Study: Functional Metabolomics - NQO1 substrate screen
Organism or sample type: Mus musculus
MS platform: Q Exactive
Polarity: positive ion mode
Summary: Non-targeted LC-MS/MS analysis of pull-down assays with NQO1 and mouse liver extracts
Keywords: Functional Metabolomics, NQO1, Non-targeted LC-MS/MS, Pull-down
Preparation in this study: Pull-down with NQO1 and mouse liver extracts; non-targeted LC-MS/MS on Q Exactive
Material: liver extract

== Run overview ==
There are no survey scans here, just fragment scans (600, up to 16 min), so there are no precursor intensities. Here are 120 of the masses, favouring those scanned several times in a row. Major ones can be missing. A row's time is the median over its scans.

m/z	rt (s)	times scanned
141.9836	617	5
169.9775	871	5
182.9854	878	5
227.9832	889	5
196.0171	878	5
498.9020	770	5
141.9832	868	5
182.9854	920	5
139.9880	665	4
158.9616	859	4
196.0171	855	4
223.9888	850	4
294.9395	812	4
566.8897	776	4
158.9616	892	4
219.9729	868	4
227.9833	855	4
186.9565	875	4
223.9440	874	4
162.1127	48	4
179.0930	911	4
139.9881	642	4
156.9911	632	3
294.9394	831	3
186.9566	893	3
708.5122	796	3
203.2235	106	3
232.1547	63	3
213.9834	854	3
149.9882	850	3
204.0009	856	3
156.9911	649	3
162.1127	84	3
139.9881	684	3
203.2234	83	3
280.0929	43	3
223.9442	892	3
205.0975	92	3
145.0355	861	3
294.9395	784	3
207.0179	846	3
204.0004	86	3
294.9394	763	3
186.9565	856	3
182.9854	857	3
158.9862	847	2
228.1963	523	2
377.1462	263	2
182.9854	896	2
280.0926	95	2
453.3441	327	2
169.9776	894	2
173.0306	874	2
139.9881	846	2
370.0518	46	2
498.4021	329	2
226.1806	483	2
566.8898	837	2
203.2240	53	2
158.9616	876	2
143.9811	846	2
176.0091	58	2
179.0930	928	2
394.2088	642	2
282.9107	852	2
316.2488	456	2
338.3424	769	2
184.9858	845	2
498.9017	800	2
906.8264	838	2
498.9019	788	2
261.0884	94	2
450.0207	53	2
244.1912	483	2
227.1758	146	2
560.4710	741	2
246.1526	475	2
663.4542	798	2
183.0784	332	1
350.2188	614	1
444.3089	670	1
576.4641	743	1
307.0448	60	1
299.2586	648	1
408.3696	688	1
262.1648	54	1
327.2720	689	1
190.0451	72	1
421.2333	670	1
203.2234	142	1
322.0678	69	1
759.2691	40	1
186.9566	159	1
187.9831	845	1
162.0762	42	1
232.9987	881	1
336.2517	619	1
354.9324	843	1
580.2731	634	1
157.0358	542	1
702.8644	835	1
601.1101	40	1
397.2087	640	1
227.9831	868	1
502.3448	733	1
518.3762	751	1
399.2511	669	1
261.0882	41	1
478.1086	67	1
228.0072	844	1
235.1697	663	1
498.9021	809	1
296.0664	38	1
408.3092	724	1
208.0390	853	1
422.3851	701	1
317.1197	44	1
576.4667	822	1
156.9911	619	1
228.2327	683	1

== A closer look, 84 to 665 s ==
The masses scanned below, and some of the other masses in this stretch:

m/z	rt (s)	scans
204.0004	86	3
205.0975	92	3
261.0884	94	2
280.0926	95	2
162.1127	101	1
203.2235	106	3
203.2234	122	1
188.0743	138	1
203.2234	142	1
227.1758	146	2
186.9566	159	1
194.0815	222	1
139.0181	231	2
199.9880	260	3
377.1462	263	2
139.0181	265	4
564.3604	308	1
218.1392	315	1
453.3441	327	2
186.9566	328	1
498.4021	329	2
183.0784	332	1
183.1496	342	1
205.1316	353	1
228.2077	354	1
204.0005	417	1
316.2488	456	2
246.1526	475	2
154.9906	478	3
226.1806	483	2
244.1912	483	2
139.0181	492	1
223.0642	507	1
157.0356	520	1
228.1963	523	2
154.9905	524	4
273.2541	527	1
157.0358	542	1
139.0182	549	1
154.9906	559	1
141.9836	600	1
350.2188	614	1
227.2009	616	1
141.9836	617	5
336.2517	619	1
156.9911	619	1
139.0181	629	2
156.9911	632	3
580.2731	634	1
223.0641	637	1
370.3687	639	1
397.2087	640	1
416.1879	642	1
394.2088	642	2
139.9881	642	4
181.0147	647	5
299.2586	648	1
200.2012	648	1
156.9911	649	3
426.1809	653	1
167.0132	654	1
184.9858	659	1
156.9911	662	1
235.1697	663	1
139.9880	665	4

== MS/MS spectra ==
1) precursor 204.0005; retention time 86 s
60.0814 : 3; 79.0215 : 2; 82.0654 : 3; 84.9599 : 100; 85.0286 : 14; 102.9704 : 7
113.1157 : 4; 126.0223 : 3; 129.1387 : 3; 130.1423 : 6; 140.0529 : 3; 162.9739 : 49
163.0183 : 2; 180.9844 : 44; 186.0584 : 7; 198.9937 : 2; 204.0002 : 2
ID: Reads as inorganic or metal-containing ion. Estimated probability 0.80.

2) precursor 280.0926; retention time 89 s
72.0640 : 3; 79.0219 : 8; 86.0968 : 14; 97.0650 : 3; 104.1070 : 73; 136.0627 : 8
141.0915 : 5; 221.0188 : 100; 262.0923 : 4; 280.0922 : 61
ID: [M+Na]+ of C8H20NO6P, probably Glycero-3-phosphocholine, C[N+](C)(C)CCOP(=O)([O-])OCC(O)CO. Estimated probability 0.82.
Peak assignments:
  86.0968 C5H12N+
  104.1070 C5H14NO+ choline
  141.0915 C8H13O2+
  221.0188 C5H11NaO6P+ from *CCOP(=O)([O-])OCC(O)CO
  280.0922 C8H20NNaO6P+ precursor
Possible structures for C8H20NO6P [M+Na]+ (probability):
  Glycero-3-phosphocholine, C[N+](C)(C)CCOP(=O)([O-])OCC(O)CO 82%
  something else 18%

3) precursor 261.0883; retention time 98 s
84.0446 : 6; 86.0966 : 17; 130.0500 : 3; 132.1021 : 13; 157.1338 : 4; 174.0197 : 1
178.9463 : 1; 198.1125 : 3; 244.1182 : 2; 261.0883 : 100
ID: [M+Na]+ of C8H18N2O4S; best candidate, uncertain: 4-(2-Hydroxyethyl)-1-piperazineethanesulfonic acid, O=S(=O)(O)CCN1CCN(CCO)CC1. Estimated probability 0.55.
Peak assignments:
  84.0446 C4H6NO+
  86.0966 C5H12N+
  130.0500 C5H8NO3+
  132.1021 C6H14NO2+
  157.1338 C8H17N2O+
  174.0197 C4H9NNaO3S+ (C4H9NO lost)
  261.0883 C8H18N2NaO4S+ precursor
Possible structures for C8H18N2O4S [M+Na]+ (probability):
  4-(2-Hydroxyethyl)-1-piperazineethanesulfonic acid, O=S(=O)(O)CCN1CCN(CCO)CC1 55%
  something else 45%

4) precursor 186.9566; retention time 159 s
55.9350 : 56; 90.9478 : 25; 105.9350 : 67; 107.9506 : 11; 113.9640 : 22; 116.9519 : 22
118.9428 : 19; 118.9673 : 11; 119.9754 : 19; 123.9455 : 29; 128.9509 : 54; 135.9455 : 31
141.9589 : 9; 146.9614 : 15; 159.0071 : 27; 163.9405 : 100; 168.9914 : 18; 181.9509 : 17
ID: Reads as inorganic or metal-containing ion. Estimated probability 0.80.

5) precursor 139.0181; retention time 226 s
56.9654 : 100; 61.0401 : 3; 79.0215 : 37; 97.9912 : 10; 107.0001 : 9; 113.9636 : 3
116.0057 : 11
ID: Likely calcium adduct ion: CaC4H7N2O+. Estimated probability 0.92.

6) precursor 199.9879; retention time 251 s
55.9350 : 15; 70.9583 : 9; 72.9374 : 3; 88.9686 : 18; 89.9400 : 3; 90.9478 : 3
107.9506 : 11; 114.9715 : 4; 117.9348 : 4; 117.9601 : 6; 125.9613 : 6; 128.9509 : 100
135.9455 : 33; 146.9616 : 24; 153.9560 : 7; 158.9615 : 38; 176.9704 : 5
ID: Reads as inorganic or metal-containing ion. Estimated probability 0.80.

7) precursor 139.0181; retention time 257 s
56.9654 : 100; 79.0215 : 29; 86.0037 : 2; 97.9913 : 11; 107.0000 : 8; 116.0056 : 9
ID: Likely calcium adduct ion: CaC4H7N2O+. Estimated probability 0.92.

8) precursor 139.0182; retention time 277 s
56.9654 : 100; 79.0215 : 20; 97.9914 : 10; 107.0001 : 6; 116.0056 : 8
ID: Likely calcium adduct ion: CaC4H7N2O+. Estimated probability 0.92.

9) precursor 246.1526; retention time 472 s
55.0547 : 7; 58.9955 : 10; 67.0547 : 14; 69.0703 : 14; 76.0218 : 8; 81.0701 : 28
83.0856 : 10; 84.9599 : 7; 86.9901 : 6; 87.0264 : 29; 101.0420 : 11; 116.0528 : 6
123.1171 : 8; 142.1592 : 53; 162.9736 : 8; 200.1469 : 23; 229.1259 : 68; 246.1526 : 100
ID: [M+H]+ of C12H23NO2S; best candidate, uncertain: 2-octyl-1,3-thiazolidine-4-carboxylic acid, CCCCCCCCC1NC(C(=O)O)CS1. Estimated probability 0.70.
Peak assignments:
  55.0547 C4H7+
  58.9955 C2H3S+
  67.0547 C5H7+
  69.0703 C5H9+
  76.0218 C2H6NS+
  81.0701 C6H9+
  83.0856 C6H11+
  86.9901 C3H3OS+
  87.0264 C4H7S+
  101.0420 C5H9S+
  116.0528 C5H10NS+
  123.1171 C9H15+
  142.1592 C9H20N+
  200.1469 C11H22NS+ (CH2O2 lost)
  229.1259 C12H21O2S+ (NH3 lost)
  246.1526 C12H24NO2S+ precursor
Possible structures for C12H23NO2S [M+H]+ (probability):
  2-octyl-1,3-thiazolidine-4-carboxylic acid, CCCCCCCCC1NC(C(=O)O)CS1 70%
  something else 30%

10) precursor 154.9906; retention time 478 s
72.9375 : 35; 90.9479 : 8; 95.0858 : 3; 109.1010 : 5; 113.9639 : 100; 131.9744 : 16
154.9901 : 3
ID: Reads as inorganic or metal-containing ion. Estimated probability 0.80.

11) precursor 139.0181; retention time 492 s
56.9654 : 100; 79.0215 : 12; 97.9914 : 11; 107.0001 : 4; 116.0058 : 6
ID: Likely calcium adduct ion: CaC4H7N2O+. Estimated probability 0.92.

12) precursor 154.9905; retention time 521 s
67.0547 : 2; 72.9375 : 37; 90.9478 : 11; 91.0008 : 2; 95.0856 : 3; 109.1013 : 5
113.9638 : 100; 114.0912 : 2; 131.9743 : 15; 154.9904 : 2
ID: Reads as inorganic or metal-containing ion. Estimated probability 0.80.

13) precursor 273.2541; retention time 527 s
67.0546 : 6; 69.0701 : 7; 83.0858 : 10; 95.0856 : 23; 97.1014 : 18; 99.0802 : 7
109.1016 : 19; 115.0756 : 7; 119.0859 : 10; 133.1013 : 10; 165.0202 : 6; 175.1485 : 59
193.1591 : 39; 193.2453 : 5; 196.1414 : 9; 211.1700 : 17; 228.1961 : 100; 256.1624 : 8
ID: Mass differences fit C2H7N to 228.1961. Tentative formulas, best first: C15H33N2O2+ 0.37. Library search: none.

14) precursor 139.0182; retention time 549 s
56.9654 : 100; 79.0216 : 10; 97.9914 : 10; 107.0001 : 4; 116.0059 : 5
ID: Likely calcium adduct ion: CaC4H7N2O+. Estimated probability 0.92.

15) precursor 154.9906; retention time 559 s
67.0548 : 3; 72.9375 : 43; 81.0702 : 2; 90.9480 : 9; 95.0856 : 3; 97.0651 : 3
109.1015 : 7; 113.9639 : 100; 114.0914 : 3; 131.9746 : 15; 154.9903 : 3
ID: Reads as inorganic or metal-containing ion. Estimated probability 0.80.

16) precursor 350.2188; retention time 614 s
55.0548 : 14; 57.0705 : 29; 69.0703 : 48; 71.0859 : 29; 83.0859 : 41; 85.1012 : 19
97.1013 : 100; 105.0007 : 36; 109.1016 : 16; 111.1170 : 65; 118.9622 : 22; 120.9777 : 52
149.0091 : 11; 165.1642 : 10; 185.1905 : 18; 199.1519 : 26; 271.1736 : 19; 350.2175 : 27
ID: Tentative formulas, best first: C17H36NO2S2+ 0.21. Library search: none.

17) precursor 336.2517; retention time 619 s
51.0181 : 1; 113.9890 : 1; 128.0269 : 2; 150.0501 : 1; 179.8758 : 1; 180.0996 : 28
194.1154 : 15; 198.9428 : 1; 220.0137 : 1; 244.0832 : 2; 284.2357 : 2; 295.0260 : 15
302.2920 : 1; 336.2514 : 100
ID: Composition C18H35NNaO3+; not identified further. A better scan would help confirm this. Estimated probability 0.90.
Peak assignments:
  180.0996 C8H15NNaO2+
  194.1154 C9H17NNaO2+
  336.2514 C18H35NNaO3+ precursor
Possible structures for C18H35NO3 [M+Na]+ (probability):
  9-(nonanoylamino)nonanoic Acid, CCCCCCCCC(=O)NCCCCCCCCC(=O)O 5%
  N-palmitoylglycine, CCCCCCCCCCCCCCCC(=O)NCC(=O)O 3%
  GABA-C14:0, CCCCCCCCCCCCCC(=O)NCCCC(=O)O 3%
  something else 89%

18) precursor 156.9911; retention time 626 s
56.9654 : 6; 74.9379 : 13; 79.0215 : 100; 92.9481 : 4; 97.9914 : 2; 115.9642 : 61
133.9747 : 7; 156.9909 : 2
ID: Reads as inorganic or metal-containing ion. Estimated probability 0.80.

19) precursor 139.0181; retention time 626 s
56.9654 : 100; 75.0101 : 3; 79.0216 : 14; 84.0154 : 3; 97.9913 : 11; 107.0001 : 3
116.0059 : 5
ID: Likely calcium adduct ion: CaC4H7N2O+. Estimated probability 0.92.

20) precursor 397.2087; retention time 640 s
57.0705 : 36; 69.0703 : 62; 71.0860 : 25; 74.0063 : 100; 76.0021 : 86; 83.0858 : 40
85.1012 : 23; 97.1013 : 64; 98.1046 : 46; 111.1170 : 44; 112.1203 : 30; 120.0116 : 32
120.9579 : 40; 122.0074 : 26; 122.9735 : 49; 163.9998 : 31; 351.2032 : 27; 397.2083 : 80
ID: Mass differences fit CH2O2 to 351.2032. No confident formula. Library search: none.

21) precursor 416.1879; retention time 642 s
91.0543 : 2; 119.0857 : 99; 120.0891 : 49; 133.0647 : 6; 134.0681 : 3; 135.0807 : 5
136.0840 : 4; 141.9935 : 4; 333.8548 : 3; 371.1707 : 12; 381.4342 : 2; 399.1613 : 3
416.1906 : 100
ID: No confident formula. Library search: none.

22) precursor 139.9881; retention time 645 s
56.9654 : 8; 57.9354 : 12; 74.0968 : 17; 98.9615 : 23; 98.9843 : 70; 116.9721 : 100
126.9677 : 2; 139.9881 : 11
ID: Reads as inorganic or metal-containing ion. Estimated probability 0.80.

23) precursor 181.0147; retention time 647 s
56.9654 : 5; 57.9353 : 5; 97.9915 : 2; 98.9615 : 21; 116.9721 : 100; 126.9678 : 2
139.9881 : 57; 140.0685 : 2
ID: Reads as inorganic or metal-containing ion. Estimated probability 0.80.

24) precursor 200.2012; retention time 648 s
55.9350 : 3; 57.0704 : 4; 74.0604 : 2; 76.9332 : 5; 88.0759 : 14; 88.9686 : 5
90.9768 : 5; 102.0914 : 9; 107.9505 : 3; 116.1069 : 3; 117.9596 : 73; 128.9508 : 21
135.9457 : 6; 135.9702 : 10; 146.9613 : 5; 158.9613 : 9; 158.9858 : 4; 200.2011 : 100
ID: Composition C12H26NO+; not identified further.

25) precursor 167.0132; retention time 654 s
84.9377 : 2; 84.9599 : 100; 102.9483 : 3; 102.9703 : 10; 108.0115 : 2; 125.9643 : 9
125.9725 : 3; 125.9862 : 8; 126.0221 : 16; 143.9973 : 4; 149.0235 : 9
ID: Reads as inorganic or metal-containing ion. Estimated probability 0.80.

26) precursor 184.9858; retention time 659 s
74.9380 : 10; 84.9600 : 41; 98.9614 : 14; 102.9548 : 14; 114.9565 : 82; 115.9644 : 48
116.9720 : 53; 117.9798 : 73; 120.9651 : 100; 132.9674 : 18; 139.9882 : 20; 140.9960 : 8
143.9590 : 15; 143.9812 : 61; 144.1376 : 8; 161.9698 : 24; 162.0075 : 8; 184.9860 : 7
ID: Reads as inorganic or metal-containing ion. Estimated probability 0.80.

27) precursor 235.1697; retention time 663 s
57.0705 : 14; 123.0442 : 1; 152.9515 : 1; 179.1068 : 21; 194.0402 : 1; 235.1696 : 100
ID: [M+H]+ of C15H22O2, probably 3,5-Ditert-butyl-4-hydroxybenzaldehyde, CC(C)(C)c1cc(C=O)cc(C(C)(C)C)c1O. Estimated probability 0.88.
Peak assignments:
  57.0705 C4H9+ from *C(C)(C)C
  179.1068 C11H15O2+ from *c1cc(C=O)cc(C(C)(C)C)c1O
  235.1696 C15H23O2+ precursor
Possible structures for C15H22O2 [M+H]+ (probability):
  3,5-Ditert-butyl-4-hydroxybenzaldehyde, CC(C)(C)c1cc(C=O)cc(C(C)(C)C)c1O 88%
  3,5-Di-tert-butylsalicylaldehyde, CC(C)(C)c1cc(C=O)c(O)c(C(C)(C)C)c1 6%
  something else 6%

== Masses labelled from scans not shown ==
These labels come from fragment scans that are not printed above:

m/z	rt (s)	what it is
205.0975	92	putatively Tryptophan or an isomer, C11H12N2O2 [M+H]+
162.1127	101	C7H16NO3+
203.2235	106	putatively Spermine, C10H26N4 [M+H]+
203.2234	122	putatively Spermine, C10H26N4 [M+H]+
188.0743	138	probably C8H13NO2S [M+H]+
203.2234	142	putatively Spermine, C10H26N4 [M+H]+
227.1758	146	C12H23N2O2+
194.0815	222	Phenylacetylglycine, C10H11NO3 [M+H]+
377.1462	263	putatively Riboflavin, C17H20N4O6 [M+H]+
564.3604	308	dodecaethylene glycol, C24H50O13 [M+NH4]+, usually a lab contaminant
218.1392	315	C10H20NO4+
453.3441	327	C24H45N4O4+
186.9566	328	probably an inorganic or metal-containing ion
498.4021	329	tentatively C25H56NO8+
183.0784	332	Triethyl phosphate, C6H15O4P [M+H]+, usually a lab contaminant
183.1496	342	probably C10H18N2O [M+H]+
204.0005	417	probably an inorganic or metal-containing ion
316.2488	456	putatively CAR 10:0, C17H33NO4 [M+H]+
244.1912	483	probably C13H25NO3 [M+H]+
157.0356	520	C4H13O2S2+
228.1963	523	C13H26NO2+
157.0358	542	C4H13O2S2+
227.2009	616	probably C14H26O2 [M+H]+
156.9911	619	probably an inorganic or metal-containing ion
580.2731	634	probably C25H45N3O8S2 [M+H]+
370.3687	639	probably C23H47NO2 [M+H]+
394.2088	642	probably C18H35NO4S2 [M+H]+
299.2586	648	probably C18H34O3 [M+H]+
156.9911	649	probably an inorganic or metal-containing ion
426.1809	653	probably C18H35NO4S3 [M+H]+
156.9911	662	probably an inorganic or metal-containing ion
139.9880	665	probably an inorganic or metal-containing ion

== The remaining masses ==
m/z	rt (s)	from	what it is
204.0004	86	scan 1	probably an inorganic or metal-containing ion
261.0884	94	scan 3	tentatively 4-(2-Hydroxyethyl)-1-piperazineethanesulfonic acid, C8H18N2O4S [M+Na]+, usually a lab contaminant
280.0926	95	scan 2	likely Glycero-3-phosphocholine, C8H20NO6P [M+Na]+
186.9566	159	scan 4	probably an inorganic or metal-containing ion
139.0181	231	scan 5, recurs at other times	probably a calcium adduct ion (perhaps background, or a peak's tail)
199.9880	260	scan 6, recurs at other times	probably an inorganic or metal-containing ion (perhaps background, or a peak's tail)
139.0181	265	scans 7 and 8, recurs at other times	probably a calcium adduct ion (perhaps background, or a peak's tail)
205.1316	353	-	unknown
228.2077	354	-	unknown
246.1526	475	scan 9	tentatively 2-octyl-1,3-thiazolidine-4-carboxylic acid, C12H23NO2S [M+H]+
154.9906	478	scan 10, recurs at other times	probably an inorganic or metal-containing ion (perhaps background, or a peak's tail)
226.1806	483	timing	probably [M+H-H2O]+ of the molecule that gives 244.1912 (C13H25NO3)
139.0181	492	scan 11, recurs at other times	probably a calcium adduct ion (perhaps background, or a peak's tail)
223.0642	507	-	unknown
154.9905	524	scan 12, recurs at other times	probably an inorganic or metal-containing ion (perhaps background, or a peak's tail)
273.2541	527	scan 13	unknown
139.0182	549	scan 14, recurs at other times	probably a calcium adduct ion (perhaps background, or a peak's tail)
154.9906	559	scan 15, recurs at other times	probably an inorganic or metal-containing ion (perhaps background, or a peak's tail)
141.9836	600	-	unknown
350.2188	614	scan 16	unknown
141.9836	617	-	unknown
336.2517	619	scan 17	probably C18H35NNaO3+
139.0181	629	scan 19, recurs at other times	probably a calcium adduct ion (perhaps background, or a peak's tail)
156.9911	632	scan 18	probably an inorganic or metal-containing ion
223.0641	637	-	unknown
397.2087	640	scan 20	unknown
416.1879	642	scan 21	unknown
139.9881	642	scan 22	probably an inorganic or metal-containing ion
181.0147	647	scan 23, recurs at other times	probably an inorganic or metal-containing ion (perhaps background, or a peak's tail)
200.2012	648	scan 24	probably C12H26NO+
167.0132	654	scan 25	probably an inorganic or metal-containing ion
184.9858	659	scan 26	probably an inorganic or metal-containing ion
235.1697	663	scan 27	likely 3,5-Ditert-butyl-4-hydroxybenzaldehyde, C15H22O2 [M+H]+, usually a lab contaminant

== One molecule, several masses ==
- At 483 s, 2 masses probably come from one molecule, C13H25NO3: 244.1912 [M+H]+ and 226.1806 [M+H-H2O]+.